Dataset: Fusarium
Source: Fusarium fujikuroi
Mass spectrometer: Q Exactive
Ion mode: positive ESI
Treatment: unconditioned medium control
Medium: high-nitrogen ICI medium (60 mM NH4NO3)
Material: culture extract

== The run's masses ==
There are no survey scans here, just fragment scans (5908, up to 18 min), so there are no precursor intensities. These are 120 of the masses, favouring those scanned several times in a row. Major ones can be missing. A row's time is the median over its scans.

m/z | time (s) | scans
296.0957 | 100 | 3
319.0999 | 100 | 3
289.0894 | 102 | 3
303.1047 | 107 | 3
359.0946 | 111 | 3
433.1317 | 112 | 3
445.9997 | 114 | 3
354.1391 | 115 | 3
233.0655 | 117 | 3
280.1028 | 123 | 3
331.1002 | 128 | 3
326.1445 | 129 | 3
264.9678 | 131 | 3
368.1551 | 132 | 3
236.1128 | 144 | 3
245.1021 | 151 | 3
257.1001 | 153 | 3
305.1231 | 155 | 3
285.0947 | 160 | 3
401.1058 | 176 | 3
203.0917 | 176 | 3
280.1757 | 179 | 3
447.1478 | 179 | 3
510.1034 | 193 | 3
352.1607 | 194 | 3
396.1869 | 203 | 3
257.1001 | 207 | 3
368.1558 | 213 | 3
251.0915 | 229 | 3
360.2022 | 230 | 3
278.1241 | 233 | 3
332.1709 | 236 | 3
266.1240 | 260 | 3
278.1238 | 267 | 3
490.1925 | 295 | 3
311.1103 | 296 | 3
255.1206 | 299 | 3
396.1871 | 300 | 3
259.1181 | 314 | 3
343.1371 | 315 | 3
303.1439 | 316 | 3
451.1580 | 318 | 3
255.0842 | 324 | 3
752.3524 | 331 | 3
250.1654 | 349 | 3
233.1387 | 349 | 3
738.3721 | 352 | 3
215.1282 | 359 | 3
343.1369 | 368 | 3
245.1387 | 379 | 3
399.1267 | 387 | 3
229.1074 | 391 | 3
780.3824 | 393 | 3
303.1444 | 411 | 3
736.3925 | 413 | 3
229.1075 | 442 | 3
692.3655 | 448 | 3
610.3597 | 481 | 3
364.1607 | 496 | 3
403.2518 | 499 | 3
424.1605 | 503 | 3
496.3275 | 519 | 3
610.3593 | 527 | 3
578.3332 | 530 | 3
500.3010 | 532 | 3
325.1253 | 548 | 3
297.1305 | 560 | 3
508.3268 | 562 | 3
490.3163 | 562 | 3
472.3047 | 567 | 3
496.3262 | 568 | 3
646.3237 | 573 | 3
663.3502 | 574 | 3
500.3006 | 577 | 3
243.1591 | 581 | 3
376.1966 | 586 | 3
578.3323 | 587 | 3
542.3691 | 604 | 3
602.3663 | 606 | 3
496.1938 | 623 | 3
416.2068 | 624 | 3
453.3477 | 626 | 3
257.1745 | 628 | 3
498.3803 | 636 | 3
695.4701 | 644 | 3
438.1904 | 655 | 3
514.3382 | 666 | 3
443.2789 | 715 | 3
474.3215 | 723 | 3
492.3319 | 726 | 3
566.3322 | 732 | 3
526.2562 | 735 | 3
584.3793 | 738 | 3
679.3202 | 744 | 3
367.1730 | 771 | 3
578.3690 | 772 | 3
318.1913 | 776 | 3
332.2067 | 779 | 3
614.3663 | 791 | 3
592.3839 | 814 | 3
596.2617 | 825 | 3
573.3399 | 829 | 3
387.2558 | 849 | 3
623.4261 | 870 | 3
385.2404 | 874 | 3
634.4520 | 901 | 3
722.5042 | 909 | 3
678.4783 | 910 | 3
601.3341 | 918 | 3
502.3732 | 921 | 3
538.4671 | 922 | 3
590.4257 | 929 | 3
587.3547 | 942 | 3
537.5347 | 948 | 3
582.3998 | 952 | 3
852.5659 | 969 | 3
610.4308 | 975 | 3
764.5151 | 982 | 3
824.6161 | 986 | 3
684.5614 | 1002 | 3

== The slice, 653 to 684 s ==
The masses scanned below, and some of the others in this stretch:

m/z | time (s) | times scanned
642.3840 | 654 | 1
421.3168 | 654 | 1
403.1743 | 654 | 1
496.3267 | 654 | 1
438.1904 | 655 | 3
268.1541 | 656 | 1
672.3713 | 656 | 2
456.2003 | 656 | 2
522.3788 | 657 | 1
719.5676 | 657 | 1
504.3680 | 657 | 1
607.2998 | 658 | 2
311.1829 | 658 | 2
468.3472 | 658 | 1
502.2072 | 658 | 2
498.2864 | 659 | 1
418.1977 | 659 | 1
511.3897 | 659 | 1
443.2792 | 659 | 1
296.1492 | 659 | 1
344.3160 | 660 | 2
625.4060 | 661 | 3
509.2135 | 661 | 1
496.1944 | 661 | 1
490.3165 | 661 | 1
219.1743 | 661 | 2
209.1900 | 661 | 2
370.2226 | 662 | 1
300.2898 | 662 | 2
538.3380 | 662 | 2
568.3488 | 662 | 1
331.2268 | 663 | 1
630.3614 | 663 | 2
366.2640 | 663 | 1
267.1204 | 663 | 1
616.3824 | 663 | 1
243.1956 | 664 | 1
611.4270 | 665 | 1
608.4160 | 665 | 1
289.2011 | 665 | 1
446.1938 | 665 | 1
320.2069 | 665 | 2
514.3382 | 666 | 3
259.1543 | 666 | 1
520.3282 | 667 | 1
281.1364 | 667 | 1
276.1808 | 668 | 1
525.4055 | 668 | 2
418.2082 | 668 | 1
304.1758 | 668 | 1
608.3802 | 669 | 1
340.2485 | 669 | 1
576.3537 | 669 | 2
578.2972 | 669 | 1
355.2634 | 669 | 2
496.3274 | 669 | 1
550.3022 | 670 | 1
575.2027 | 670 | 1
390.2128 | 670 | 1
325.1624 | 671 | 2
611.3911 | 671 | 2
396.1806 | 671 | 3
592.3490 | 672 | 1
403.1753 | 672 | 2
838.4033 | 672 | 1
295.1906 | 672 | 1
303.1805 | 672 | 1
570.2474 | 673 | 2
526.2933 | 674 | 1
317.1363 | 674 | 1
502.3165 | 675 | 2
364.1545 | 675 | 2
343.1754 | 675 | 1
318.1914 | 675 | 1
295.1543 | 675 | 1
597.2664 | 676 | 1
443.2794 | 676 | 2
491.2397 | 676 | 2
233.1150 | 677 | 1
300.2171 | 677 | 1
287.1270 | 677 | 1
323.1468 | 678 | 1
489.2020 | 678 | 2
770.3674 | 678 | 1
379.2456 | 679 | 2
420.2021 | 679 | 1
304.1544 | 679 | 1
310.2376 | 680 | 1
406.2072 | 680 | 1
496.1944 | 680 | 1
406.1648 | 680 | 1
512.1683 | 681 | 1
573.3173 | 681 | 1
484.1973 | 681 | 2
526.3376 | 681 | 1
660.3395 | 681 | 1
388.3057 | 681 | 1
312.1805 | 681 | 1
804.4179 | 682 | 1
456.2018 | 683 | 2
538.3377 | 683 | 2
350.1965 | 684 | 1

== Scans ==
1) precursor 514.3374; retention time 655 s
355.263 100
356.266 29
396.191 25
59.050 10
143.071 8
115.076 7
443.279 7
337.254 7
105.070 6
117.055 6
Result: Likely formula C27H44O8 ([M+NH4]+, ion C27H48NO8+). Likely class: Steroids and steroid derivatives.
Assigned peaks: 59.050: C3H7O+; 105.070: C8H9+; 115.076: C6H11O2+; 117.055: C5H9O3+; 337.254: C24H33O+; 355.263: C24H35O2+; 443.279: C27H39O5+
Chance of each structure for C27H44O8 [M+NH4]+: CC(CCC(=O)OC(=O)C(O)CO)C1CCC2C3C(O)CC4CC(O)CCC4(C)C3CC(O)C12C: 0.09; CC(CCC(=O)O)C1CCC2C3C(O)CC4CC(OC(=O)OCCO)CCC4(C)C3CC(O)C12C (in silico): 0.04; something else: 0.87

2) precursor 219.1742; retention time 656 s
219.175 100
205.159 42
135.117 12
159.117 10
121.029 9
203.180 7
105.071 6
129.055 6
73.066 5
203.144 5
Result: The ion is C15H23O+.
Assigned peaks: 73.066: C4H9O+; 105.071: C8H9+; 135.117: C10H15+ (C5H8O lost); 159.117: C12H15+ (C3H8O lost); 203.144: C14H19O+ (CH4 lost); 205.159: C14H21O+ (CH2 lost); 219.175: C15H23O+ (precursor)
Chance of each structure for C15H24O2 [M+H-H2O]+: 2,6-di-tert-butyl-4-methoxyphenol, COc1cc(C(C)(C)C)c(O)c(C(C)(C)C)c1: 0.12; 3,5-Di-tert-butyl-4-hydroxybenzyl alcohol, CC(C)(C)c1cc(CO)cc(C(C)(C)C)c1O: 0.10; something else: 0.78

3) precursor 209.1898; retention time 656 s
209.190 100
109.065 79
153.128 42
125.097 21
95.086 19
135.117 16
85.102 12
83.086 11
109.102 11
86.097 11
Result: The ion is best explained as C14H25O+.
Assigned peaks: 83.086: C6H11+; 85.102: C6H13+; 95.086: C7H11+; 109.065: C7H9O+; 109.102: C8H13+; 125.097: C8H13O+ (C6H12 lost); 135.117: C10H15+ (C4H10O lost); 153.128: C10H17O+ (C4H8 lost); 209.190: C14H25O+ (precursor)

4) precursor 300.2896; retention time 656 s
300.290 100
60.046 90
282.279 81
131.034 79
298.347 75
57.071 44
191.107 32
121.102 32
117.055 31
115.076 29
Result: The ion is C18H38NO2+.
Assigned peaks: 57.071: C4H9+; 60.046: C2H6NO+; 115.076: C6H11O2+; 121.102: C9H13+; 282.279: C18H36NO+ (H2O lost); 300.290: C18H38NO2+ (precursor)
Chance of each structure for C18H37NO2 [M+H]+: 11-hydroxyoctadecanamide, CCCCCCCC(O)CCCCCCCCCC(N)=O: 0.08; 10-hydroxyoctadecanamide, CCCCCCCCC(O)CCCCCCCCC(N)=O: 0.08; something else: 0.84

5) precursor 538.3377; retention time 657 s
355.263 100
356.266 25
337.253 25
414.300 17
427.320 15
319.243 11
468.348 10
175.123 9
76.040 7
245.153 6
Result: Tentative composition C29H48NO8+.
Assigned peaks: 76.040: C2H6NO2+; 245.153: C16H21O2+; 355.263: C24H35O2+; 427.320: C28H43O3+; 468.348: C27H48O6+•

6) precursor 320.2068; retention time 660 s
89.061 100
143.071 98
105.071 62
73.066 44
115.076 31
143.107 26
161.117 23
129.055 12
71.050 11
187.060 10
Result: Likely formula C15H26O6 ([M+NH4]+, ion C15H30NO6+).
Assigned peaks: 71.050: C4H7O+; 73.066: C4H9O+; 89.061: C4H9O2+; 105.071: C8H9+; 115.076: C6H11O2+; 129.055: C6H9O3+; 143.107: C8H15O2+; 161.117: C8H17O3+

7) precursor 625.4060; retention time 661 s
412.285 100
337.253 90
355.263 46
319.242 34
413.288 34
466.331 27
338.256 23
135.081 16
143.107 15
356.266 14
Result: Likely formula C33H53NO9 ([M+NH4]+, ion C33H57N2O9+).
Assigned peaks: 135.081: C9H11O+; 143.107: C8H15O2+; 319.242: C24H31+; 337.253: C24H33O+; 355.263: C24H35O2+; 412.285: C23H40O6+•
Chance of each structure for C33H53NO9 [M+NH4]+: CC(CCC(=O)NCC(=O)O)C1CCC2C3C(O)CC4CC(OC(=O)CCCCCC(=O)O)CCC4(C)C3CC(O)C12C (in silico): 0.21; something else: 0.79

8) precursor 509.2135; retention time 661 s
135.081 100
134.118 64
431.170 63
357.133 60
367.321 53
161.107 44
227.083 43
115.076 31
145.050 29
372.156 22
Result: Mass differences fit C6H6 to 431.170. Small ions: 161.107 C10H13N2+, 134.118 C6H16NO2+. No formula scored well. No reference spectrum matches.

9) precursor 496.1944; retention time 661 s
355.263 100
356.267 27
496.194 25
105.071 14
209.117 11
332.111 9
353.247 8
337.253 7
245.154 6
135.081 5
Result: The ion is C25H31NNaO8+. This scan alone may not settle the call. Some main peaks are unassigned, so the spectrum may be mixed.

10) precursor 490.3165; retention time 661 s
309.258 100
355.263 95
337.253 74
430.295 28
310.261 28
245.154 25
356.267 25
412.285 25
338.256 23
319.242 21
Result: Likely formula C28H43NO6 ([M+H]+, ion C28H44NO6+). Likely class: Steroids and steroid derivatives.
Assigned peaks: 245.154: C16H21O2+; 309.258: C23H33+; 337.253: C24H33O+; 355.263: C24H35O2+; 412.285: C26H38NO3+ (C2H6O3 lost); 430.295: C26H40NO4+ (C2H4O2 lost)
Chance of each structure for C28H43NO6 [M+H]+: CC(=O)OC1CCC2(C)C(CCC3C2CC(=O)C2(C)C(C(C)CCC(=O)NCC(=O)O)CCC32)C1 (in silico): 0.10; something else: 0.90

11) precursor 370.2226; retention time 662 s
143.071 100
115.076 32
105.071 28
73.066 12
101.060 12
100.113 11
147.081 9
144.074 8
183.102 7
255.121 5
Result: Ranked ion formulas (unconfirmed): C19H32NO6+, score 0.78. If C19H32NO6+: peaks explained: 183.102 C10H15O3+, 147.081 C10H11O+, 115.076 C6H11O2+, 105.071 C8H9+, 101.060 C5H9O2+, 73.066 C4H9O+. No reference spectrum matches.

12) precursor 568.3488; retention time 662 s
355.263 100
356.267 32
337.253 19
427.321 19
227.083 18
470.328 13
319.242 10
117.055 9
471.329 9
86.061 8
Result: Small ions: 117.055 C5H9O3+, 86.061 C4H8NO+. No formula scored well. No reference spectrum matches.

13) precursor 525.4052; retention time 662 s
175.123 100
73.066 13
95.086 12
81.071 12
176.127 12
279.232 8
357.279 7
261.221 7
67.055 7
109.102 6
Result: Small ions: 109.102 C8H13+, 95.086 C7H11+, 81.071 C6H9+, 73.066 C4H9O+, 67.055 C5H7+. Ranked ion formulas (unconfirmed): C33H53N2O3+, score 0.50. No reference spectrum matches.

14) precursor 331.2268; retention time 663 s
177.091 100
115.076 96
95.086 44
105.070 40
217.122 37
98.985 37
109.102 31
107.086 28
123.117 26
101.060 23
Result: Precursor ion composition C21H31O3+; no structure assigned.
Assigned peaks: 95.086: C7H11+; 101.060: C5H9O2+; 105.070: C8H9+; 107.086: C8H11+; 109.102: C8H13+; 115.076: C6H11O2+; 123.117: C9H15+; 177.091: C11H13O2+; 217.122: C14H17O2+

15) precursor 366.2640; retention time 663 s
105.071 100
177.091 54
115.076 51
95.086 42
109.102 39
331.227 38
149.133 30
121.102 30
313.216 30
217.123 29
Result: The ion is C21H36NO4+.
Assigned peaks: 95.086: C7H11+; 105.071: C8H9+; 109.102: C8H13+; 115.076: C6H11O2+; 121.102: C9H13+; 149.133: C11H17+; 177.091: C11H13O2+; 313.216: C21H29O2+ (2 H2O + NH3 lost); 331.227: C21H31O3+ (H2O + NH3 lost)

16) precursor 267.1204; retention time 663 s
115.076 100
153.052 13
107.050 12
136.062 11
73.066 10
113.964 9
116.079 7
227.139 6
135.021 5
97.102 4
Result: Small ions: 73.066 C4H9O+. No formula scored well. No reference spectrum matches.

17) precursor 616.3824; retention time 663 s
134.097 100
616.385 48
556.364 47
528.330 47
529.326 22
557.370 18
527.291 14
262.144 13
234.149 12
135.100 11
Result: Mass differences fit C2H4O2 to 556.364. Small ions: 134.097 C9H12N+. No formula scored well. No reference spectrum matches.

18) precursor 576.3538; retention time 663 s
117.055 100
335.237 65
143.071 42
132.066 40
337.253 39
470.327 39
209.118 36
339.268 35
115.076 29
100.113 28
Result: Ranked ion formulas (unconfirmed): C32H50NO8+, score 0.68. If C32H50NO8+: peaks explained: 470.327 C29H44NO4+, 339.268 C24H35O+, 337.253 C24H33O+, 335.237 C24H31O+, 209.118 C12H17O3+, 117.055 C5H9O3+, 115.076 C6H11O2+. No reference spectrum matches.

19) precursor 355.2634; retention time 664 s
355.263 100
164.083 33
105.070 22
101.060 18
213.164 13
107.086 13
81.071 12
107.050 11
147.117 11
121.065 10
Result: The ion is C24H35O2+.
Assigned peaks: 81.071: C6H9+; 101.060: C5H9O2+; 105.070: C8H9+; 107.050: C7H7O+; 107.086: C8H11+; 121.065: C8H9O+; 147.117: C11H15+; 164.083: C10H12O2+•; 213.164: C16H21+; 355.263: C24H35O2+ (precursor)

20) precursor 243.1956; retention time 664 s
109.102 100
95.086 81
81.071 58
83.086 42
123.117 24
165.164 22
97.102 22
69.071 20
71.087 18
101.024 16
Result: Small ions: 165.164 C12H21+, 123.117 C9H15+, 109.102 C8H13+, 101.024 C4H5O3+, 97.102 C7H13+, 95.086 C7H11+, 83.086 C6H11+, 81.071 C6H9+, 71.087 C5H11+, 69.071 C5H9+. No formula scored well. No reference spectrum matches.

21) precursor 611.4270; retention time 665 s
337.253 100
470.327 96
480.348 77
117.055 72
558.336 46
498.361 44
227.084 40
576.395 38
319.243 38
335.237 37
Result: Mass differences fit H2O + NH3 to 576.395. Small ions: 117.055 C5H9O3+. No formula scored well. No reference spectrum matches.

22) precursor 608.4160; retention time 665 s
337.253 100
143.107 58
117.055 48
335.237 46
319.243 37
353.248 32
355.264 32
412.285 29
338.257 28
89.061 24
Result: Small ions: 117.055 C5H9O3+, 89.061 C4H9O2+. Commonly read as 89.061 (polyethylene glycol unit), though other structures fit. No formula scored well. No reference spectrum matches.

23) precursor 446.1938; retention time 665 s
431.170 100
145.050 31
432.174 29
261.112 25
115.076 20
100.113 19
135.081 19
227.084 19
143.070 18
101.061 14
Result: Small ions: 135.081 C9H11O+, 101.061 C5H9O2+, 100.113 C6H14N+. Ranked ion formulas (unconfirmed): C20H33NO8P+, score 0.19. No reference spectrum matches.

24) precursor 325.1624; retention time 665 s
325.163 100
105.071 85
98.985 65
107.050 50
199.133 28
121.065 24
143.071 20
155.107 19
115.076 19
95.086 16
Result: Likely formula C15H26O6 ([M+Na]+, ion C15H26NaO6+).
Assigned peaks: 95.086: C7H11+; 105.071: C8H9+; 107.050: C7H7O+; 115.076: C6H11O2+; 121.065: C8H9O+; 155.107: C9H15O2+; 199.133: C11H19O3+; 325.163: C15H26NaO6+ (precursor)

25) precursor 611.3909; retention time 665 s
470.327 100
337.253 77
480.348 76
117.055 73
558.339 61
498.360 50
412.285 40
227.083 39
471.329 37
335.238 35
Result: Small ions: 117.055 C5H9O3+. No formula scored well. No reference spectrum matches.

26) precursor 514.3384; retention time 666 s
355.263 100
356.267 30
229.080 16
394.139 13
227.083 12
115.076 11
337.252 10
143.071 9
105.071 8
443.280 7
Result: Likely formula C27H44O8 ([M+NH4]+, ion C27H48NO8+). Likely class: Steroids and steroid derivatives.
Assigned peaks: 105.071: C8H9+; 115.076: C6H11O2+; 337.252: C24H33O+; 355.263: C24H35O2+; 443.280: C27H39O5+
Chance of each structure for C27H44O8 [M+NH4]+: CC(CCC(=O)OC(=O)C(O)CO)C1CCC2C3C(O)CC4CC(O)CCC4(C)C3CC(O)C12C: 0.09; CC(CCC(=O)O)C1CCC2C3C(O)CC4CC(OC(=O)OCCO)CCC4(C)C3CC(O)C12C (in silico): 0.04; something else: 0.87

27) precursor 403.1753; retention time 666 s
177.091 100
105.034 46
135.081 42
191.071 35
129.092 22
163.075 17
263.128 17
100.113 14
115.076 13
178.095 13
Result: Likely formula C22H26O7 ([M+H]+, ion C22H27O7+).
Assigned peaks: 105.034: C7H5O+; 115.076: C6H11O2+; 129.092: C7H13O2+; 135.081: C9H11O+; 163.075: C10H11O2+; 177.091: C11H13O2+; 191.071: C11H11O3+; 263.128: C15H19O4+

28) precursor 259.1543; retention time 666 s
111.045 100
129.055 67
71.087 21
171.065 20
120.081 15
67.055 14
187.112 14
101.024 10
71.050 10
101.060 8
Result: Ranked ion formulas (unconfirmed): C13H23O5+, score 0.74. If right, neutral C13H22O5, [M+H]+. If C13H23O5+: assigned ions: 187.112 C13H15O+, 171.065 C8H11O4+, 129.055 C6H9O3+, 111.045 C6H7O2+, 101.060 C5H9O2+, 101.024 C4H5O3+, 71.087 C5H11+, 71.050 C4H7O+, 67.055 C5H7+. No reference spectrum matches.

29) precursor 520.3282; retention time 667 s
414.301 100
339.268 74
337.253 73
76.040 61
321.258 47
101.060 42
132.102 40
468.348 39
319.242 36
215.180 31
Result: Likely formula C29H45NO7 ([M+H]+, ion C29H46NO7+).
Assigned peaks: 76.040: C2H6NO2+; 101.060: C5H9O2+; 132.102: C6H14NO2+; 215.180: C16H23+; 321.258: C24H33+; 337.253: C24H33O+; 339.268: C24H35O+; 414.301: C26H40NO3+
Chance of each structure for C29H45NO7 [M+H]+: CC(=O)C(=O)OC1CCC2(C)C(CCC3C2CC(O)C2(C)C(C(C)CCC(=O)NCC(=O)O)CCC32)C1 (in silico): 0.10; something else: 0.90

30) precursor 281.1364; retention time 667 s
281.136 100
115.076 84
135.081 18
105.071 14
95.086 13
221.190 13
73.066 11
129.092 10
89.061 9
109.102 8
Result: Likely formula C13H22O5 ([M+Na]+, ion C13H22NaO5+). Another ion of the same compound would help confirm this.
Assigned peaks: 73.066: C4H9O+; 89.061: C4H9O2+; 95.086: C7H11+; 105.071: C8H9+; 109.102: C8H13+; 115.076: C6H11O2+; 129.092: C7H13O2+; 135.081: C9H11O+; 281.136: C13H22NaO5+ (precursor)

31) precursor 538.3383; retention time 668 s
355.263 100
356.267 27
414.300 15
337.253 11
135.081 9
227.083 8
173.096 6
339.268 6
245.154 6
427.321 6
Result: Tentative composition C29H48NO8+.
Assigned peaks: 135.081: C9H11O+; 173.096: C12H13O+; 245.154: C16H21O2+; 339.268: C24H35O+; 355.263: C24H35O2+; 414.300: C26H40NO3+; 427.321: C28H43O3+

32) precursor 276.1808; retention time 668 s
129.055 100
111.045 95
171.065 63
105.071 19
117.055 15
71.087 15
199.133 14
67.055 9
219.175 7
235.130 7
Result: Comes out with scan 30, and the two masses fit one molecule, C13H22O5, as [M+Na]+ there and [M+NH4]+ here. So this ion is probably C13H26NO5+.
Assigned peaks: 67.055: C5H7+; 71.087: C5H11+; 105.071: C8H9+; 111.045: C6H7O2+; 117.055: C5H9O3+; 129.055: C6H9O3+; 199.133: C11H19O3+ (C2H7NO2 lost)

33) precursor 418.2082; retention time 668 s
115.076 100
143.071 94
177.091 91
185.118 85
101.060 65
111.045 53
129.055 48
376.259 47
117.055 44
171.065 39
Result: Small ions: 129.055 C6H9O3+, 117.055 C5H9O3+, 111.045 C6H7O2+, 101.060 C5H9O2+. Ranked ion formulas (unconfirmed): C19H32NO9+, score 0.34. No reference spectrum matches.

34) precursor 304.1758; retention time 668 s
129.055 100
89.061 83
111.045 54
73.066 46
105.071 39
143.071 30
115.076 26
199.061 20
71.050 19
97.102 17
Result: Likely formula C14H22O6 ([M+NH4]+, ion C14H26NO6+).
Assigned peaks: 71.050: C4H7O+; 73.066: C4H9O+; 89.061: C4H9O2+; 97.102: C7H13+; 105.071: C8H9+; 111.045: C6H7O2+; 115.076: C6H11O2+; 129.055: C6H9O3+

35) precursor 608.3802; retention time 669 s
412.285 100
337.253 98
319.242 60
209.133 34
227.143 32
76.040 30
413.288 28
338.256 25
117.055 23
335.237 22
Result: Likely formula C33H53NO9 ([M+H]+, ion C33H54NO9+).
Assigned peaks: 76.040: C2H6NO2+; 117.055: C5H9O3+; 209.133: C16H17+; 227.143: C16H19O+; 319.242: C24H31+; 337.253: C24H33O+; 412.285: C26H38NO3+
Chance of each structure for C33H53NO9 [M+H]+: CC(CCC(=O)NCC(=O)O)C1CCC2C3C(O)CC4CC(OC(=O)CCCCCC(=O)O)CCC4(C)C3CC(O)C12C (in silico): 0.12; CC(CCC(=O)NCC(=O)O)C1CCC2C3C(O)CC4CC(O)CCC4(C)C3CC(OC(=O)CCCCCC(=O)O)C12C (in silico): 0.03; something else: 0.85

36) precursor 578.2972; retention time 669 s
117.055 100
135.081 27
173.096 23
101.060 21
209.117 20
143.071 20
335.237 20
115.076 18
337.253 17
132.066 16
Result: Small ions: 132.066 C5H10NO3+, 117.055 C5H9O3+, 115.076 C6H11O2+, 101.060 C5H9O2+. Ranked ion formulas (unconfirmed): C30H44NO10+, score 0.22. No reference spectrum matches.

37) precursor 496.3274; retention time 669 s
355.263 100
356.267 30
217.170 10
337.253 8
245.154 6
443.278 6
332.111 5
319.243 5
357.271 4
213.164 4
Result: Tentatively CC(=O)C(=O)OC1CCC2(C)C(C1)CC(O)C1C2CC(O)C2(C)C(C(C)CCC(=O)O)CCC12 or a related isomer (C27H42O7, [M+NH4]+).
Assigned peaks: 245.154: C16H21O2+; 319.243: C24H31+; 337.253: C24H33O+; 355.263: C24H35O2+
Chance of each structure for C27H42O7 [M+NH4]+: CC(=O)C(=O)OC1CCC2(C)C(C1)CC(O)C1C2CC(O)C2(C)C(C(C)CCC(=O)O)CCC12: 0.36; COC(=O)CCC(C)C1CCC2C3C(OC=O)CC4CC(O)CCC4(C)C3CC(OC=O)C12C: 0.03; something else: 0.61

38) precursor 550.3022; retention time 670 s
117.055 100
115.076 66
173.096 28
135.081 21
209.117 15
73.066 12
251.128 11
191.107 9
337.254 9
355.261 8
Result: Tentative composition C29H44NO9+.
Assigned peaks: 73.066: C4H9O+; 115.076: C6H11O2+; 117.055: C5H9O3+; 135.081: C9H11O+; 173.096: C12H13O+; 191.107: C12H15O2+; 209.117: C12H17O3+; 251.128: C14H19O4+; 337.254: C24H33O+

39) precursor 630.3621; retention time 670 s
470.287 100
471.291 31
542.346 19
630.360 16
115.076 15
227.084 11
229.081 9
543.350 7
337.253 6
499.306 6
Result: Likely formula C33H53NO9 ([M+Na]+, ion C33H53NNaO9+). Another ion of the same compound would help confirm this.
Assigned peaks: 115.076: C6H11O2+; 542.346: C30H49NNaO6+ (C3H4O3 lost); 630.360: C33H53NNaO9+ (precursor)

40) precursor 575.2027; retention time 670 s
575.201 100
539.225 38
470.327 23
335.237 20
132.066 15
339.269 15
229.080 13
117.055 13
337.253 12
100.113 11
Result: Small ions: 132.066 C5H10NO3+, 117.055 C5H9O3+, 100.113 C6H14N+. No formula scored well. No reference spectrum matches.

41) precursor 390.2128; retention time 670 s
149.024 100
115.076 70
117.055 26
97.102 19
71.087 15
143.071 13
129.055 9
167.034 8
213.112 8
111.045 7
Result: Small ions: 129.055 C6H9O3+, 117.055 C5H9O3+, 111.045 C6H7O2+, 97.102 C7H13+, 71.087 C5H11+. No formula scored well. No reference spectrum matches.

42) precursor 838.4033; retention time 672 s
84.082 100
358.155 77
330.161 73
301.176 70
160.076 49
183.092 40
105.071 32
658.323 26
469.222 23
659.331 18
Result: Small ions: 105.071 C8H9+, 84.082 C5H10N+. Commonly read as 84.082 (lysine or pipecolate immonium), though other structures fit. No formula scored well. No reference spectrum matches.

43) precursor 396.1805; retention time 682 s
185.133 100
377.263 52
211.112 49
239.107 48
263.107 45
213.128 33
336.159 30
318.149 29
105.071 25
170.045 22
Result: Likely formula C23H25NO5 ([M+H]+, ion C23H26NO5+).
Assigned peaks: 105.071: C8H9+; 170.045: C7H8NO4+; 185.133: C14H17+; 211.112: C15H15O+; 213.128: C15H17O+; 239.107: C16H15O2+; 263.107: C18H15O2+; 318.149: C21H20NO2+ (C2H6O3 lost); 336.159: C21H22NO3+ (C2H4O2 lost)

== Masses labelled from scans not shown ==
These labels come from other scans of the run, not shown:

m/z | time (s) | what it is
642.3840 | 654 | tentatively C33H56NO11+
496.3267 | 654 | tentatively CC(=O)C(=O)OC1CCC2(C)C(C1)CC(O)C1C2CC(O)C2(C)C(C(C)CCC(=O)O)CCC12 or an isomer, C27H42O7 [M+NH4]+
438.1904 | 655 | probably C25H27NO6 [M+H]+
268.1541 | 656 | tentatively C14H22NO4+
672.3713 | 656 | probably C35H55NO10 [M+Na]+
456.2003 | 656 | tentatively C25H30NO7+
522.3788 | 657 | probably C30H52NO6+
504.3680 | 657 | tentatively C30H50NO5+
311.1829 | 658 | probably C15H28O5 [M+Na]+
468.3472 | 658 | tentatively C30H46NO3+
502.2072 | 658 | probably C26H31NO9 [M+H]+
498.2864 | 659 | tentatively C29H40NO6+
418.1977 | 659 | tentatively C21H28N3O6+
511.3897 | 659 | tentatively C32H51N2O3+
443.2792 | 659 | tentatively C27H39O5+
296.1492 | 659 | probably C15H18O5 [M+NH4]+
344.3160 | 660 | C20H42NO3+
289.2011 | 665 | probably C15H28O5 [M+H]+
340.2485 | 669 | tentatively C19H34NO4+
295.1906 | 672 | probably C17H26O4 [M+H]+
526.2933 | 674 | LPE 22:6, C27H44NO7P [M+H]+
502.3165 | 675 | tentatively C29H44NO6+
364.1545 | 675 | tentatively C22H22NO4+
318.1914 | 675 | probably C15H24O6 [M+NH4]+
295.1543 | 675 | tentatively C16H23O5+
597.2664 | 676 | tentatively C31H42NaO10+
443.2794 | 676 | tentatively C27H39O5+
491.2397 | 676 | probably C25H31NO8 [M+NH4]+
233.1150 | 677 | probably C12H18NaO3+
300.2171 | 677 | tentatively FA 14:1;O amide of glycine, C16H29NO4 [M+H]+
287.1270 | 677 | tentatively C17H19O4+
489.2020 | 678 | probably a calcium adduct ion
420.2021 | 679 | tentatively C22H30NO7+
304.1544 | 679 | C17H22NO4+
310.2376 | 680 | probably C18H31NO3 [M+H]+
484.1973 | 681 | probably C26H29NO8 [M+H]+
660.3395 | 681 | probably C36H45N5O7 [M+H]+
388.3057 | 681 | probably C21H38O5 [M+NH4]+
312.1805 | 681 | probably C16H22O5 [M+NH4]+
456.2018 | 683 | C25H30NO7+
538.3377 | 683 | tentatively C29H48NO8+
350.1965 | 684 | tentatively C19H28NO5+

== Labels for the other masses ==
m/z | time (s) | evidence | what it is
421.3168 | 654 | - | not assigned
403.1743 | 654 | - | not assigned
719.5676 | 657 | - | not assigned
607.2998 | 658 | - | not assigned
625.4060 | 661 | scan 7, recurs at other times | probably C33H53NO9 [M+NH4]+ (perhaps background, or a peak's tail)
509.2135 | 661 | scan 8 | not assigned
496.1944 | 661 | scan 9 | probably C25H31NNaO8+ (the spectrum may be mixed)
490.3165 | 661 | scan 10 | probably C28H43NO6 [M+H]+
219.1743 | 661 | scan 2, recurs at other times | C15H23O+ (perhaps background, or a peak's tail)
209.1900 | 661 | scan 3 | C14H25O+
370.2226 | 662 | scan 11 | not assigned
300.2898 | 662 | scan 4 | C18H38NO2+
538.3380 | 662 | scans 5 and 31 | tentatively C29H48NO8+
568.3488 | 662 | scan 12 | not assigned
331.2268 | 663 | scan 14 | C21H31O3+
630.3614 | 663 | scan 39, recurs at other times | probably C33H53NO9 [M+Na]+ (perhaps background, or a peak's tail)
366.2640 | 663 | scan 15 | C21H36NO4+
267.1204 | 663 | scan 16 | not assigned
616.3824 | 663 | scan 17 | not assigned
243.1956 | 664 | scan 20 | not assigned
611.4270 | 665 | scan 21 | not assigned
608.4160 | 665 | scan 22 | not assigned
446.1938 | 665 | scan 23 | not assigned
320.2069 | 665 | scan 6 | probably C15H26O6 [M+NH4]+
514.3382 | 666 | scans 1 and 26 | probably C27H44O8 [M+NH4]+
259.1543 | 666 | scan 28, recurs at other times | not assigned (perhaps background, or a peak's tail)
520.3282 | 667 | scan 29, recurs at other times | probably C29H45NO7 [M+H]+ (perhaps background, or a peak's tail)
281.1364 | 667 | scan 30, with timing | probably [M+Na]+ of the molecule that gives 276.1808 (C13H22O5)
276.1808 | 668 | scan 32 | probably C13H22O5 [M+NH4]+
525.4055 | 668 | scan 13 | not assigned
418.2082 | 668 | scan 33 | not assigned
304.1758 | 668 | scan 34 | probably C14H22O6 [M+NH4]+
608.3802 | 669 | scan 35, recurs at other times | probably C33H53NO9 [M+H]+ (perhaps background, or a peak's tail)
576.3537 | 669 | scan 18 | not assigned
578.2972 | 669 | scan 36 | not assigned
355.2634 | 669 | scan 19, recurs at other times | C24H35O2+ (perhaps background, or a peak's tail)
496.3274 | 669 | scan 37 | tentatively CC(=O)C(=O)OC1CCC2(C)C(C1)CC(O)C1C2CC(O)C2(C)C(C(C)CCC(=O)O)CCC12 or an isomer, C27H42O7 [M+NH4]+
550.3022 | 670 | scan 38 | tentatively C29H44NO9+
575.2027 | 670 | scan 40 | not assigned
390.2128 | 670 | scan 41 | not assigned
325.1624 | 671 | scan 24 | probably C15H26O6 [M+Na]+
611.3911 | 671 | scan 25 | not assigned
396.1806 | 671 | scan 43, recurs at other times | probably C23H25NO5 [M+H]+ (perhaps background, or a peak's tail)
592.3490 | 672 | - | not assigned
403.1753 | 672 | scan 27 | probably C22H26O7 [M+H]+
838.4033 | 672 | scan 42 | not assigned
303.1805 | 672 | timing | probably [M+H]+ of the molecule that gives 325.1624 (C15H26O6)
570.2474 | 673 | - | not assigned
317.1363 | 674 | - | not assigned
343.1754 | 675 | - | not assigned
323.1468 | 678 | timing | probably [M+Na]+ of the molecule that gives 318.1914 (C15H24O6)
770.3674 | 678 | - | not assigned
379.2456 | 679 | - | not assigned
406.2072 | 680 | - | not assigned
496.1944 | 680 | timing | probably [M+Na]+ of the molecule that gives 491.2397 (C25H31NO8)
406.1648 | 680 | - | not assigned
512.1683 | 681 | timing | probably [M+K]+ of the molecule that gives 491.2397 (C25H31NO8)
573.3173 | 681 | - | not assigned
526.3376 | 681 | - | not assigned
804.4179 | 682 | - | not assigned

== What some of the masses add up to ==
- At 668 s, 2 masses probably come from one molecule, C13H22O5: 276.1808 [M+NH4]+ and 281.1364 [M+Na]+.
- At 671 s, 2 masses probably come from one molecule, C15H26O6: 325.1624 [M+Na]+ and 303.1805 [M+H]+.
- At 675 s, 2 masses probably come from one molecule, C15H24O6: 318.1914 [M+NH4]+ and 323.1468 [M+Na]+.
- At 676 s, 3 masses probably come from one molecule, C25H31NO8: 491.2397 [M+NH4]+, 496.1944 [M+Na]+ and 512.1683 [M+K]+.